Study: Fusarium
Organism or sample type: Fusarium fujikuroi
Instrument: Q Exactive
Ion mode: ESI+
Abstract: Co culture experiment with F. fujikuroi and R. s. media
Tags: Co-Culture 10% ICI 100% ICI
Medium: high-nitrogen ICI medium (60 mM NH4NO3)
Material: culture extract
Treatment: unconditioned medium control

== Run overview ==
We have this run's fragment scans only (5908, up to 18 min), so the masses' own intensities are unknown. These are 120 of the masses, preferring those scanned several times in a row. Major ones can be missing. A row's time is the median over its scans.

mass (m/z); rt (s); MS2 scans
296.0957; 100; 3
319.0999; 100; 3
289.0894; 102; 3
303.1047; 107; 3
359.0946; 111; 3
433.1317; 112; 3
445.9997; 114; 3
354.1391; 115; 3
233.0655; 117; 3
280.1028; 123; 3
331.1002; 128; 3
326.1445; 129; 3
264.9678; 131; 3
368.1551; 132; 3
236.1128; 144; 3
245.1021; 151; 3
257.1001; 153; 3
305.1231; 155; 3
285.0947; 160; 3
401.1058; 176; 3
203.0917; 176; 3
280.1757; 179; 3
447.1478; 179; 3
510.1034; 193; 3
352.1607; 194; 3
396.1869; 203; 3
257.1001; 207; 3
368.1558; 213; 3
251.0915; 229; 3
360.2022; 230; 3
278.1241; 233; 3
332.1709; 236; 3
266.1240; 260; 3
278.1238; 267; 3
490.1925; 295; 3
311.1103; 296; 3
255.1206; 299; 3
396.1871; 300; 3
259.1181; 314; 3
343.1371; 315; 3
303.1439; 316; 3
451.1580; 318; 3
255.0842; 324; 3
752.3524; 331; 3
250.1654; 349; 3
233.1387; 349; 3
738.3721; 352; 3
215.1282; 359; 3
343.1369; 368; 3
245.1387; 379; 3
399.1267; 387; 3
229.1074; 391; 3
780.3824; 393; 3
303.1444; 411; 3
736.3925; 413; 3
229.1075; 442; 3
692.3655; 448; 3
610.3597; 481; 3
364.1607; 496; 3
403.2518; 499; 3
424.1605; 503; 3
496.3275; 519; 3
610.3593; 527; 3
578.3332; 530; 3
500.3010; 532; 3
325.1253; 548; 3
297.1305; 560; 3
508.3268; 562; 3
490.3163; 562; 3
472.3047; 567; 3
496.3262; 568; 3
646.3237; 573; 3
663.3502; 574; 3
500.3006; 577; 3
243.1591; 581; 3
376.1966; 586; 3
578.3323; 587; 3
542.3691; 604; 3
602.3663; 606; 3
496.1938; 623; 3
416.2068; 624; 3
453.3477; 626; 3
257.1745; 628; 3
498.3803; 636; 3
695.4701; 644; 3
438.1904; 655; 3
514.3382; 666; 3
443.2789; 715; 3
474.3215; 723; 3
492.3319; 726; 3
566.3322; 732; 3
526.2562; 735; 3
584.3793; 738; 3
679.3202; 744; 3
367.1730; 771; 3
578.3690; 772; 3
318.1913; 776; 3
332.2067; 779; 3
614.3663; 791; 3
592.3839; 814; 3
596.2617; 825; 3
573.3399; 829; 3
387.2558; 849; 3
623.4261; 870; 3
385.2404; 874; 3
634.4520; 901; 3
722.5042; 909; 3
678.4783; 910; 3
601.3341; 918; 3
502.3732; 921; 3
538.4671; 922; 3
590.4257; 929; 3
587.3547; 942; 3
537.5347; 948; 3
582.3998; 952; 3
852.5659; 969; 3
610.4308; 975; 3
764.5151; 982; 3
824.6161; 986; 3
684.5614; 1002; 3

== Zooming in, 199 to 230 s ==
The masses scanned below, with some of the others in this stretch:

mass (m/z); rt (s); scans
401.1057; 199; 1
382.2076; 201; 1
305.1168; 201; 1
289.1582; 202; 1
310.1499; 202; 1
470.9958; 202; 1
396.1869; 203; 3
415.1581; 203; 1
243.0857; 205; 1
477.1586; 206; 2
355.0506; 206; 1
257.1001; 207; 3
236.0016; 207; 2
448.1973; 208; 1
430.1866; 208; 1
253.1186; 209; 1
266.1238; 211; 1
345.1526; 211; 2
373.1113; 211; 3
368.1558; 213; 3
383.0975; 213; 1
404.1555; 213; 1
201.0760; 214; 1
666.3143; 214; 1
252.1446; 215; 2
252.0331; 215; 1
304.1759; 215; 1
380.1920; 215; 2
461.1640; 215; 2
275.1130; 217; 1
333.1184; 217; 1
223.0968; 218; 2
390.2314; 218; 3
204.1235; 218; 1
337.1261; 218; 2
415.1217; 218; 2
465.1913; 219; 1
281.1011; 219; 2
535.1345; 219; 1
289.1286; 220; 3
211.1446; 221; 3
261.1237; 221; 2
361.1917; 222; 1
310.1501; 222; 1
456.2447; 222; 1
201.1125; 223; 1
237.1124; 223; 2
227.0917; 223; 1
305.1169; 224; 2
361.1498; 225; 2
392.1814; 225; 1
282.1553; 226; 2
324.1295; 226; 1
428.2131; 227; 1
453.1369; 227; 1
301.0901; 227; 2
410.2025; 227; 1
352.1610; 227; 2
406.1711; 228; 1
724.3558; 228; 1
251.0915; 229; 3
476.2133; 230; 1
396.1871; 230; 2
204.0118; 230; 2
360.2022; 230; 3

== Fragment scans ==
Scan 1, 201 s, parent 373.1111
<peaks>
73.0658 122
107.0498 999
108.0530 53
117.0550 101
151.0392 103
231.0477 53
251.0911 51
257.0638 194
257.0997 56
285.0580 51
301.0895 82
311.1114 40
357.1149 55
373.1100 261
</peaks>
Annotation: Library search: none. Candidate ion formulas, none certain: C14H22NaO10+ 0.23; C20H21O5S+ 0.20. By mass alone: 117.0550 C5H9O3+, 107.0498 C7H7O+, 73.0658 C4H9O+.

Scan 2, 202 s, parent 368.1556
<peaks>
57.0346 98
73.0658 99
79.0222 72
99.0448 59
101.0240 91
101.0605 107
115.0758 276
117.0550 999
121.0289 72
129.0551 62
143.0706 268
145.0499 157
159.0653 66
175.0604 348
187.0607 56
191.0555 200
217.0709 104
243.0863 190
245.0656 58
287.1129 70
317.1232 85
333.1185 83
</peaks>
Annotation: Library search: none. Formula: undetermined. By mass alone: 117.0550 C5H9O3+, 101.0605 C5H9O2+, 101.0240 C4H5O3+, 99.0448 C5H7O2+, 73.0658 C4H9O+, 57.0346 C3H5O+.

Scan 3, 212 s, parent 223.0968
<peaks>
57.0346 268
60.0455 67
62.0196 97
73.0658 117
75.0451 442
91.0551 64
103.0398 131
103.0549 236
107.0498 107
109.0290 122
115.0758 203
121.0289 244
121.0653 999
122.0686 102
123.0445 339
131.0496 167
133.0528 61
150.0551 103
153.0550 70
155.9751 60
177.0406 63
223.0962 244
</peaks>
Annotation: Ion C12H15O4+, likely [M+H]+ of C12H14O4; structure open.
Ranked candidates for C12H14O4 [M+H]+:
- CCC(=O)OCC1COc2ccccc2O1 (in silico): 0.07
- 2-[[2-(oxiran-2-ylmethoxy)phenoxy]methyl]oxirane, c1ccc(OCC2CO2)c(OCC2CO2)c1: 0.05
- other: 0.88
Assigned peaks:
- 57.0346: C3H5O+
- 73.0658: C4H9O+
- 75.0451: C3H7O2+
- 91.0551: C7H7+
- 103.0398: C4H7O3+
- 103.0549: C8H7+
- 107.0498: C7H7O+
- 109.0290: C6H5O2+
- 115.0758: C6H11O2+
- 121.0289: C7H5O2+
- 121.0653: C8H9O+
- 123.0445: C7H7O2+
- 131.0496: C9H7O+
- 153.0550: C8H9O3+
- 223.0962: C12H15O4+ precursor

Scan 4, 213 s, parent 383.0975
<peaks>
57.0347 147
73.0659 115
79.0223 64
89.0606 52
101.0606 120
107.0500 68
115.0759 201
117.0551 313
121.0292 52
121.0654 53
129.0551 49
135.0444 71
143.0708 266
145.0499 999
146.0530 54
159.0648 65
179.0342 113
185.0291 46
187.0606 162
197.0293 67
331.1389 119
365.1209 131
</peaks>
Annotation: Best ion formula, uncertain: C17H19O10+.
Assigned peaks:
- 57.0347: C3H5O+
- 73.0659: C4H9O+
- 89.0606: C4H9O2+
- 101.0606: C5H9O2+
- 107.0500: C7H7O+
- 115.0759: C6H11O2+
- 117.0551: C5H9O3+
- 121.0292: C7H5O2+
- 121.0654: C8H9O+
- 129.0551: C6H9O3+
- 135.0444: C8H7O2+
- 145.0499: C6H9O4+
- 159.0648: C7H11O4+
- 179.0342: C9H7O4+
- 185.0291: C4H9O8+
- 187.0606: C8H11O5+
- 197.0293: C5H9O8+

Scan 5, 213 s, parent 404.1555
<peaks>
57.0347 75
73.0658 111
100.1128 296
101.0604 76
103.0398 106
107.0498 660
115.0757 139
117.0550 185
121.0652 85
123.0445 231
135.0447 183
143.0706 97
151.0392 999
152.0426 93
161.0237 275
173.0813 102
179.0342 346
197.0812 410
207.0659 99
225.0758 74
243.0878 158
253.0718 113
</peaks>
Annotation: Precursor ion composition C17H26NO10+; no structure assigned.
Assigned peaks:
- 57.0347: C3H5O+
- 73.0658: C4H9O+
- 101.0604: C5H9O2+
- 103.0398: C4H7O3+
- 107.0498: C7H7O+
- 115.0757: C6H11O2+
- 117.0550: C5H9O3+
- 121.0652: C8H9O+
- 123.0445: C7H7O2+
- 135.0447: C8H7O2+
- 151.0392: C8H7O3+
- 161.0237: C9H5O3+
- 173.0813: C8H13O4+
- 179.0342: C9H7O4+
- 197.0812: C10H13O4+
- 207.0659: C11H11O4+
- 225.0758: C11H13O5+
- 243.0878: C11H15O6+
- 253.0718: C12H13O6+

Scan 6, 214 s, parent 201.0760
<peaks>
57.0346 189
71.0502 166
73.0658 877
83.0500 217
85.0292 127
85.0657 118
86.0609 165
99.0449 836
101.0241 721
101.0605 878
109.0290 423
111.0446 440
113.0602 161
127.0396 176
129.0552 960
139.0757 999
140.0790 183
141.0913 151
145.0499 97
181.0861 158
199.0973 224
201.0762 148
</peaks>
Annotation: Best ion formula, uncertain: C9H13O5+.
Assigned peaks:
- 57.0346: C3H5O+
- 71.0502: C4H7O+
- 73.0658: C4H9O+
- 83.0500: C5H7O+
- 85.0292: C4H5O2+
- 85.0657: C5H9O+
- 99.0449: C5H7O2+
- 101.0241: C4H5O3+
- 101.0605: C5H9O2+
- 109.0290: C6H5O2+
- 111.0446: C6H7O2+
- 113.0602: C6H9O2+
- 127.0396: C6H7O3+
- 129.0552: C6H9O3+
- 139.0757: C8H11O2+
- 145.0499: C6H9O4+
- 201.0762: C9H13O5+ precursor

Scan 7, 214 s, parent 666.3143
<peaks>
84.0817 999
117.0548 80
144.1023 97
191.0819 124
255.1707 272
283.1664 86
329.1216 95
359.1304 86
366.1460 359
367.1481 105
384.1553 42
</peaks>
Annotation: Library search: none. Formula: undetermined. By mass alone: 117.0548 C5H9O3+, 84.0817 C5H10N+. Often a marker: 84.0817 (lysine or pipecolate immonium); isomers are possible.

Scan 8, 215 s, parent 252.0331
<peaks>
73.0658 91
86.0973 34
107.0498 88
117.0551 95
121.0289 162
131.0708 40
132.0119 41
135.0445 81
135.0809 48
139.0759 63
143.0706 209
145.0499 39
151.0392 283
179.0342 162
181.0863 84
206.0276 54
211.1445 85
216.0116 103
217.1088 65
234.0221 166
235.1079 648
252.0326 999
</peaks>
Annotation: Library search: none. Formula: undetermined. By mass alone: 107.0498 C7H7O+.

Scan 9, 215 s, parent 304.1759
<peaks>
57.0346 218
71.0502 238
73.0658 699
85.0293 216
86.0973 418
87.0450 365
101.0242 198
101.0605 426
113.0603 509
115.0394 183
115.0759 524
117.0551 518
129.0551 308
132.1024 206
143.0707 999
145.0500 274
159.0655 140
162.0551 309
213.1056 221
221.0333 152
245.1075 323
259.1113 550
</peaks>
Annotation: The ion is C14H26NO6+.
Assigned peaks:
- 57.0346: C3H5O+
- 71.0502: C4H7O+
- 73.0658: C4H9O+
- 85.0293: C4H5O2+
- 87.0450: C4H7O2+
- 101.0242: C4H5O3+
- 101.0605: C5H9O2+
- 113.0603: C6H9O2+
- 115.0394: C5H7O3+
- 115.0759: C6H11O2+
- 117.0551: C5H9O3+
- 129.0551: C6H9O3+
- 145.0500: C6H9O4+
- 159.0655: C7H11O4+
- 162.0551: C9H8NO2+

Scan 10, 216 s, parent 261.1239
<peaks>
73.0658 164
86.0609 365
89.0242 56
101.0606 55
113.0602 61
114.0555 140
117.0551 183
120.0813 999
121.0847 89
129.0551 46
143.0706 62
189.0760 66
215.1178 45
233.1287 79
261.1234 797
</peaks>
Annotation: Ion C14H17N2O3+, likely [M+H]+ of C14H16N2O3; structure open. Class: Carboxylic acids and derivatives.
Ranked candidates for C14H16N2O3 [M+H]+:
- cyclo(Phe-4-Hyp), O=C1C(Cc2ccccc2)N=C(O)C2CC(O)CN12: 0.21
- cyclo(-L-Phe-D-6-Hyp), O=C1C(Cc2ccccc2)N=C(O)C2(O)CCCN12: 0.16
- other: 0.63
Assigned peaks:
- 73.0658: C4H9O+
- 86.0609: C4H8NO+
- 89.0242: C3H5O3+
- 101.0606: C5H9O2+
- 113.0602: C6H9O2+
- 114.0555: C5H8NO2+
- 117.0551: C5H9O3+
- 120.0813: C8H10N+
- 129.0551: C6H9O3+
- 215.1178: C13H15N2O+
- 233.1287: C13H17N2O2+
- 261.1234: C14H17N2O3+ precursor

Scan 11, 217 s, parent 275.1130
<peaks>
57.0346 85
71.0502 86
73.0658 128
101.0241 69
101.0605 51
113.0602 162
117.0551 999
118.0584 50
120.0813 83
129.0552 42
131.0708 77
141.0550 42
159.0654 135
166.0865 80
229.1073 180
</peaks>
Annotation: Best ion formula, uncertain: C12H19O7+.
Assigned peaks:
- 57.0346: C3H5O+
- 71.0502: C4H7O+
- 73.0658: C4H9O+
- 101.0241: C4H5O3+
- 101.0605: C5H9O2+
- 113.0602: C6H9O2+
- 117.0551: C5H9O3+
- 129.0552: C6H9O3+
- 131.0708: C6H11O3+
- 141.0550: C7H9O3+
- 159.0654: C7H11O4+
- 229.1073: C11H17O5+

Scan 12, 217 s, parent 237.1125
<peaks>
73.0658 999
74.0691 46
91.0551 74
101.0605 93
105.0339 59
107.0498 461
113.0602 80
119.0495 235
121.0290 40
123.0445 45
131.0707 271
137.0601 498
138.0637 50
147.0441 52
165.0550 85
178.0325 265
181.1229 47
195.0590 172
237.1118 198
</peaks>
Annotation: Ion C13H17O4+, likely [M+H]+ of C13H16O4; structure open.
Assigned peaks:
- 73.0658: C4H9O+
- 91.0551: C7H7+
- 101.0605: C5H9O2+
- 105.0339: C7H5O+
- 107.0498: C7H7O+
- 113.0602: C6H9O2+
- 119.0495: C8H7O+
- 121.0290: C7H5O2+
- 123.0445: C7H7O2+
- 131.0707: C6H11O3+
- 137.0601: C8H9O2+
- 147.0441: C9H7O2+
- 165.0550: C9H9O3+
- 181.1229: C11H17O2+
- 237.1118: C13H17O4+ precursor

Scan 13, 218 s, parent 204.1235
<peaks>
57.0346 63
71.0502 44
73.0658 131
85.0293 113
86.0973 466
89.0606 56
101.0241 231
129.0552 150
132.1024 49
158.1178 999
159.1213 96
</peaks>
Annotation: The ion is C9H18NO4+. Class: Carboxylic acids and derivatives.
Assigned peaks:
- 57.0346: C3H5O+
- 71.0502: C4H7O+
- 73.0658: C4H9O+
- 85.0293: C4H5O2+
- 86.0973: C5H12N+
- 89.0606: C4H9O2+
- 101.0241: C4H5O3+
- 129.0552: C6H9O3+
- 132.1024: C6H14NO2+
- 158.1178: C8H16NO2+

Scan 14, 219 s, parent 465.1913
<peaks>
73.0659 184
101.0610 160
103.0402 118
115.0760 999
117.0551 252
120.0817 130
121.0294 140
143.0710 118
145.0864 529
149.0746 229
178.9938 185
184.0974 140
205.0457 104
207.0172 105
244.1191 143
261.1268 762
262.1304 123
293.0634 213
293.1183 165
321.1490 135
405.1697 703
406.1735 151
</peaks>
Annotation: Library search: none. Formula: undetermined. By mass alone: 120.0817 C8H10N+, 117.0551 C5H9O3+, 115.0760 C6H11O2+, 103.0402 C4H7O3+, 101.0610 C5H9O2+, 73.0659 C4H9O+.

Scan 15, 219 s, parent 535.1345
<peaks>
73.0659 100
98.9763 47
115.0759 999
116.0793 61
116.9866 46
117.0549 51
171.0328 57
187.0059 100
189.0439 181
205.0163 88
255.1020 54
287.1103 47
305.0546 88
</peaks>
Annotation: Best ion formula, uncertain: C23H28ClN6O3S2+.
Assigned peaks:
- 73.0659: C4H9O+
- 115.0759: C6H11O2+
- 117.0549: C5H9O3+
- 171.0328: C7H8ClN2O+

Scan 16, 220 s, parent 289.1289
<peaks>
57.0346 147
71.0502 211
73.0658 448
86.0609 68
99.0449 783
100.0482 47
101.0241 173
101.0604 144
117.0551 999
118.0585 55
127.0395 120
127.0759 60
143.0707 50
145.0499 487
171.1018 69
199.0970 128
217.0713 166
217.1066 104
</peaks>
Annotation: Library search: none. Candidate ion formulas, none certain: C13H21O7+ 0.64. The first would be C13H20O7 as [M+H]+. Assuming C13H21O7+: assigned product ions: 217.1066 C10H17O5+, 217.0713 C9H13O6+, 199.0970 C10H15O4+, 171.1018 C9H15O3+, 145.0499 C6H9O4+, 127.0759 C7H11O2+, 127.0395 C6H7O3+, 117.0551 C5H9O3+, 101.0604 C5H9O2+, 101.0241 C4H5O3+, 99.0449 C5H7O2+, 73.0658 C4H9O+, 71.0502 C4H7O+, 57.0346 C3H5O+.

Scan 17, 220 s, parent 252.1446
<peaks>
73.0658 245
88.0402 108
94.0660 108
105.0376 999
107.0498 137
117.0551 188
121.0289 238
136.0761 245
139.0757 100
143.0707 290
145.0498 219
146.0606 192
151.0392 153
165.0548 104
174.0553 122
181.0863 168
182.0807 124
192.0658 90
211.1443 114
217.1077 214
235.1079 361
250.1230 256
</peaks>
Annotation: Best ion formula, uncertain: C10H22NO6+. The call may need more than this one scan.

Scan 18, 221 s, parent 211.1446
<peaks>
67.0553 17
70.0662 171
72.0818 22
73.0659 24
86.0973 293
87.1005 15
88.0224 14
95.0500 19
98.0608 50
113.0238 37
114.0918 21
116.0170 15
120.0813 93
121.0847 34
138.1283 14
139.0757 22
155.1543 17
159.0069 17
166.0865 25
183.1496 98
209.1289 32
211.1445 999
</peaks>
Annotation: Tentative: Cyclo(proline-leucine) (C11H18N2O2, [M+H]+), CC(C)CC1N=C(O)C2CCCN2C1=O, or a close isomer. Class: Carboxylic acids and derivatives.
Assigned peaks:
- 70.0662: C4H8N+
- 86.0973: C5H12N+
- 98.0608: C5H8NO+
- 114.0918: C6H12NO+
- 138.1283: C9H16N+
- 155.1543: C9H19N2+
- 183.1496: C10H19N2O+
- 211.1445: C11H19N2O2+ precursor

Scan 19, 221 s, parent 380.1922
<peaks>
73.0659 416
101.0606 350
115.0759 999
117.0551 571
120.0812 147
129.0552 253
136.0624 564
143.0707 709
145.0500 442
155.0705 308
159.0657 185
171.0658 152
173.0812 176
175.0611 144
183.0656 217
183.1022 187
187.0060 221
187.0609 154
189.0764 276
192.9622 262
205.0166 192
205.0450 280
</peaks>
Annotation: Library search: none. Candidate ion formulas, none certain: C16H30NO9+ 0.39. By mass alone: 129.0552 C6H9O3+, 120.0812 C8H10N+, 117.0551 C5H9O3+, 115.0759 C6H11O2+, 101.0606 C5H9O2+, 73.0659 C4H9O+.

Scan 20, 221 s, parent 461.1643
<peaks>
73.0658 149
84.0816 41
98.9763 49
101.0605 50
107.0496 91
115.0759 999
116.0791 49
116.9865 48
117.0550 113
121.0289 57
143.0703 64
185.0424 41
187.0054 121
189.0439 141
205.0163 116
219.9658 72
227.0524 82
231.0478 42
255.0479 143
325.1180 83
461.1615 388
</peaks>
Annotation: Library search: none. Formula: undetermined. By mass alone: 117.0550 C5H9O3+, 115.0759 C6H11O2+, 107.0496 C7H7O+, 101.0605 C5H9O2+, 73.0658 C4H9O+.

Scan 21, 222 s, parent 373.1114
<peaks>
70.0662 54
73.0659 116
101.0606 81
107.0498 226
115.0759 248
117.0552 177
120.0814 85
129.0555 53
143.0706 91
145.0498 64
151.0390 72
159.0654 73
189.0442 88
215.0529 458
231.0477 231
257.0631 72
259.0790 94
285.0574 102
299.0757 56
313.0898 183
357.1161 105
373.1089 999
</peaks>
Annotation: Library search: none. Formula: undetermined. By mass alone: 129.0555 C6H9O3+, 120.0814 C8H10N+, 117.0552 C5H9O3+, 115.0759 C6H11O2+, 107.0498 C7H7O+, 101.0606 C5H9O2+, 73.0659 C4H9O+, 70.0662 C4H8N+. Often a marker: 120.0814 (phenylalanine immonium); isomers are possible.

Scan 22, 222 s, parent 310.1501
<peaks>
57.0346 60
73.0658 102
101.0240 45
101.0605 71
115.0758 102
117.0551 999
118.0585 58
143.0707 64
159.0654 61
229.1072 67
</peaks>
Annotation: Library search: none. Candidate ion formulas, none certain: C12H24NO8+ 0.71. The first would be C12H20O8 as [M+NH4]+. Assuming C12H24NO8+: fragments: 229.1072 C11H17O5+, 159.0654 C7H11O4+, 117.0551 C5H9O3+, 115.0758 C6H11O2+, 101.0605 C5H9O2+, 101.0240 C4H5O3+, 73.0658 C4H9O+, 57.0346 C3H5O+.

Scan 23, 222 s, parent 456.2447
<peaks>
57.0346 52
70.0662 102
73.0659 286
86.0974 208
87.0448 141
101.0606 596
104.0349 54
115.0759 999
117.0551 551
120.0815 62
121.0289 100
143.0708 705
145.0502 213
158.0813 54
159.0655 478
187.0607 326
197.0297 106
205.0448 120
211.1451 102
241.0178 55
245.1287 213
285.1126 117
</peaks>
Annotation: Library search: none. Formula: undetermined. By mass alone: 120.0815 C8H10N+, 117.0551 C5H9O3+, 115.0759 C6H11O2+, 104.0349 C3H6NO3+, 101.0606 C5H9O2+, 87.0448 C4H7O2+, 86.0974 C5H12N+, 73.0659 C4H9O+, 70.0662 C4H8N+, 57.0346 C3H5O+. Often a marker: 86.0974 (leucine or isoleucine immonium); isomers are possible.

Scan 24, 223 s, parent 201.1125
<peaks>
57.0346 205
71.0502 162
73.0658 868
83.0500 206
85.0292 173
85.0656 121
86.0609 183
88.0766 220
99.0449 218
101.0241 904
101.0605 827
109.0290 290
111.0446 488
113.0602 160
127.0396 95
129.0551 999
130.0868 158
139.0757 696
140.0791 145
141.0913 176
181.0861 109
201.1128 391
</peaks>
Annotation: The ion is C10H17O4+.
Assigned peaks:
- 57.0346: C3H5O+
- 71.0502: C4H7O+
- 73.0658: C4H9O+
- 83.0500: C5H7O+
- 85.0292: C4H5O2+
- 85.0656: C5H9O+
- 99.0449: C5H7O2+
- 101.0241: C4H5O3+
- 101.0605: C5H9O2+
- 109.0290: C6H5O2+
- 111.0446: C6H7O2+
- 113.0602: C6H9O2+
- 127.0396: C6H7O3+
- 129.0551: C6H9O3+
- 139.0757: C8H11O2+
- 141.0913: C8H13O2+
- 201.1128: C10H17O4+ precursor

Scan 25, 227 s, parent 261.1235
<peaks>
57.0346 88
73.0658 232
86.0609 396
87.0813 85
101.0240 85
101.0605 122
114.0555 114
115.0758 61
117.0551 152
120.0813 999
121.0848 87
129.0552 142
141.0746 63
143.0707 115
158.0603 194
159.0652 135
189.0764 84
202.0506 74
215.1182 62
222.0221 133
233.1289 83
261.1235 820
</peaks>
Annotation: Ion C14H17N2O3+, likely [M+H]+ of C14H16N2O3; structure open. Class: Carboxylic acids and derivatives.
Ranked candidates for C14H16N2O3 [M+H]+:
- cyclo(Phe-4-Hyp), O=C1C(Cc2ccccc2)N=C(O)C2CC(O)CN12: 0.20
- cyclo(-L-Phe-D-6-Hyp), O=C1C(Cc2ccccc2)N=C(O)C2(O)CCCN12: 0.16
- other: 0.64
Assigned peaks:
- 57.0346: C3H5O+
- 73.0658: C4H9O+
- 86.0609: C4H8NO+
- 87.0813: C5H11O+
- 101.0240: C4H5O3+
- 101.0605: C5H9O2+
- 114.0555: C5H8NO2+
- 115.0758: C6H11O2+
- 117.0551: C5H9O3+
- 120.0813: C8H10N+
- 129.0552: C6H9O3+
- 158.0603: C10H8NO+
- 202.0506: C11H8NO3+
- 215.1182: C13H15N2O+
- 233.1289: C13H17N2O2+
- 261.1235: C14H17N2O3+ precursor

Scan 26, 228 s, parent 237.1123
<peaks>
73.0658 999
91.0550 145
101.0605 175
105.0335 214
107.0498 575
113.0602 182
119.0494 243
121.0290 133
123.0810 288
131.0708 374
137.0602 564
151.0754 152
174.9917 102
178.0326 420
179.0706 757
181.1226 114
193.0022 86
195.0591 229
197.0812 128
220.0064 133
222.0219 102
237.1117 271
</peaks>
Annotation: Ion C13H17O4+, likely [M+H]+ of C13H16O4; structure open.
Assigned peaks:
- 73.0658: C4H9O+
- 91.0550: C7H7+
- 101.0605: C5H9O2+
- 105.0335: C7H5O+
- 107.0498: C7H7O+
- 113.0602: C6H9O2+
- 119.0494: C8H7O+
- 121.0290: C7H5O2+
- 123.0810: C8H11O+
- 131.0708: C6H11O3+
- 137.0602: C8H9O2+
- 151.0754: C9H11O2+
- 179.0706: C10H11O3+
- 181.1226: C11H17O2+
- 197.0812: C10H13O4+
- 237.1117: C13H17O4+ precursor

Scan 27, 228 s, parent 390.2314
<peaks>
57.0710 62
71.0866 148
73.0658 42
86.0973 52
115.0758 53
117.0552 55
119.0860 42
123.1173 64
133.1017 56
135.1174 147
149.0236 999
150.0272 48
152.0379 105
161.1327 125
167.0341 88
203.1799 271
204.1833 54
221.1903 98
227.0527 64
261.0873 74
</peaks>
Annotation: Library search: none. Candidate ion formulas, none certain: C19H36NO5S+ 0.22. By mass alone: 161.1327 C12H17+, 135.1174 C10H15+, 133.1017 C10H13+, 123.1173 C9H15+, 117.0552 C5H9O3+, 86.0973 C5H12N+, 71.0866 C5H11+.

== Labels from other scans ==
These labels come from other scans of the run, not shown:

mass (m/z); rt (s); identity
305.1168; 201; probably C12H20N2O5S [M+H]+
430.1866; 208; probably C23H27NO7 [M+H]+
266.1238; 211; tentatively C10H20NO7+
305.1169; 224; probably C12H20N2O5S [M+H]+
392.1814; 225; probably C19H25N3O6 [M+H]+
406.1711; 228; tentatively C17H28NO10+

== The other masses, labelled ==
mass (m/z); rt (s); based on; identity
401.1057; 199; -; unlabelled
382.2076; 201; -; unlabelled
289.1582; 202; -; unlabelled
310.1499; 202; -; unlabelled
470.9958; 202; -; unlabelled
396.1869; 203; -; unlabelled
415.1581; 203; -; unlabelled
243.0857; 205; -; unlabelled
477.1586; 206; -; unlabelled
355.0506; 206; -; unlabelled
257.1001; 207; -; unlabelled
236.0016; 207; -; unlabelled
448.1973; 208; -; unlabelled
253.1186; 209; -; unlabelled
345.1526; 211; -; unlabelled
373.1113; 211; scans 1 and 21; unlabelled
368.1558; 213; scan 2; unlabelled
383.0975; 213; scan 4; tentatively C17H19O10+
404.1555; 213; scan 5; C17H26NO10+
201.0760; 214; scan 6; tentatively C9H13O5+
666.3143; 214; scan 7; unlabelled
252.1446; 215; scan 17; tentatively C10H22NO6+
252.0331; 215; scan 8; unlabelled
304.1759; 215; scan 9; C14H26NO6+
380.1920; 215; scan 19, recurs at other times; unlabelled (perhaps background, or a peak's tail)
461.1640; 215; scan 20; unlabelled
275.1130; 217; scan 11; tentatively C12H19O7+
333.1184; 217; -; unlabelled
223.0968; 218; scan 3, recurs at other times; probably C12H14O4 [M+H]+ (perhaps background, or a peak's tail)
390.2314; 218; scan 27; unlabelled
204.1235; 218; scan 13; C9H18NO4+
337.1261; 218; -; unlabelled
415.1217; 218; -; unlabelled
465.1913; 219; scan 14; unlabelled
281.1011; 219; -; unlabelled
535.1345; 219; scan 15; tentatively C23H28ClN6O3S2+
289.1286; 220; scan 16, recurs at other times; unlabelled (perhaps background, or a peak's tail)
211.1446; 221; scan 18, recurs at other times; tentatively Cyclo(proline-leucine) or an isomer, C11H18N2O2 [M+H]+ (perhaps background, or a peak's tail)
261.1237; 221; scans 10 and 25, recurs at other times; probably C14H16N2O3 [M+H]+ (perhaps background, or a peak's tail)
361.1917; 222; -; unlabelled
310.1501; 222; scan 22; unlabelled
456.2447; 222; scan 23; unlabelled
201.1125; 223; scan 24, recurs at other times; C10H17O4+ (perhaps background, or a peak's tail)
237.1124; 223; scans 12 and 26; probably C13H16O4 [M+H]+
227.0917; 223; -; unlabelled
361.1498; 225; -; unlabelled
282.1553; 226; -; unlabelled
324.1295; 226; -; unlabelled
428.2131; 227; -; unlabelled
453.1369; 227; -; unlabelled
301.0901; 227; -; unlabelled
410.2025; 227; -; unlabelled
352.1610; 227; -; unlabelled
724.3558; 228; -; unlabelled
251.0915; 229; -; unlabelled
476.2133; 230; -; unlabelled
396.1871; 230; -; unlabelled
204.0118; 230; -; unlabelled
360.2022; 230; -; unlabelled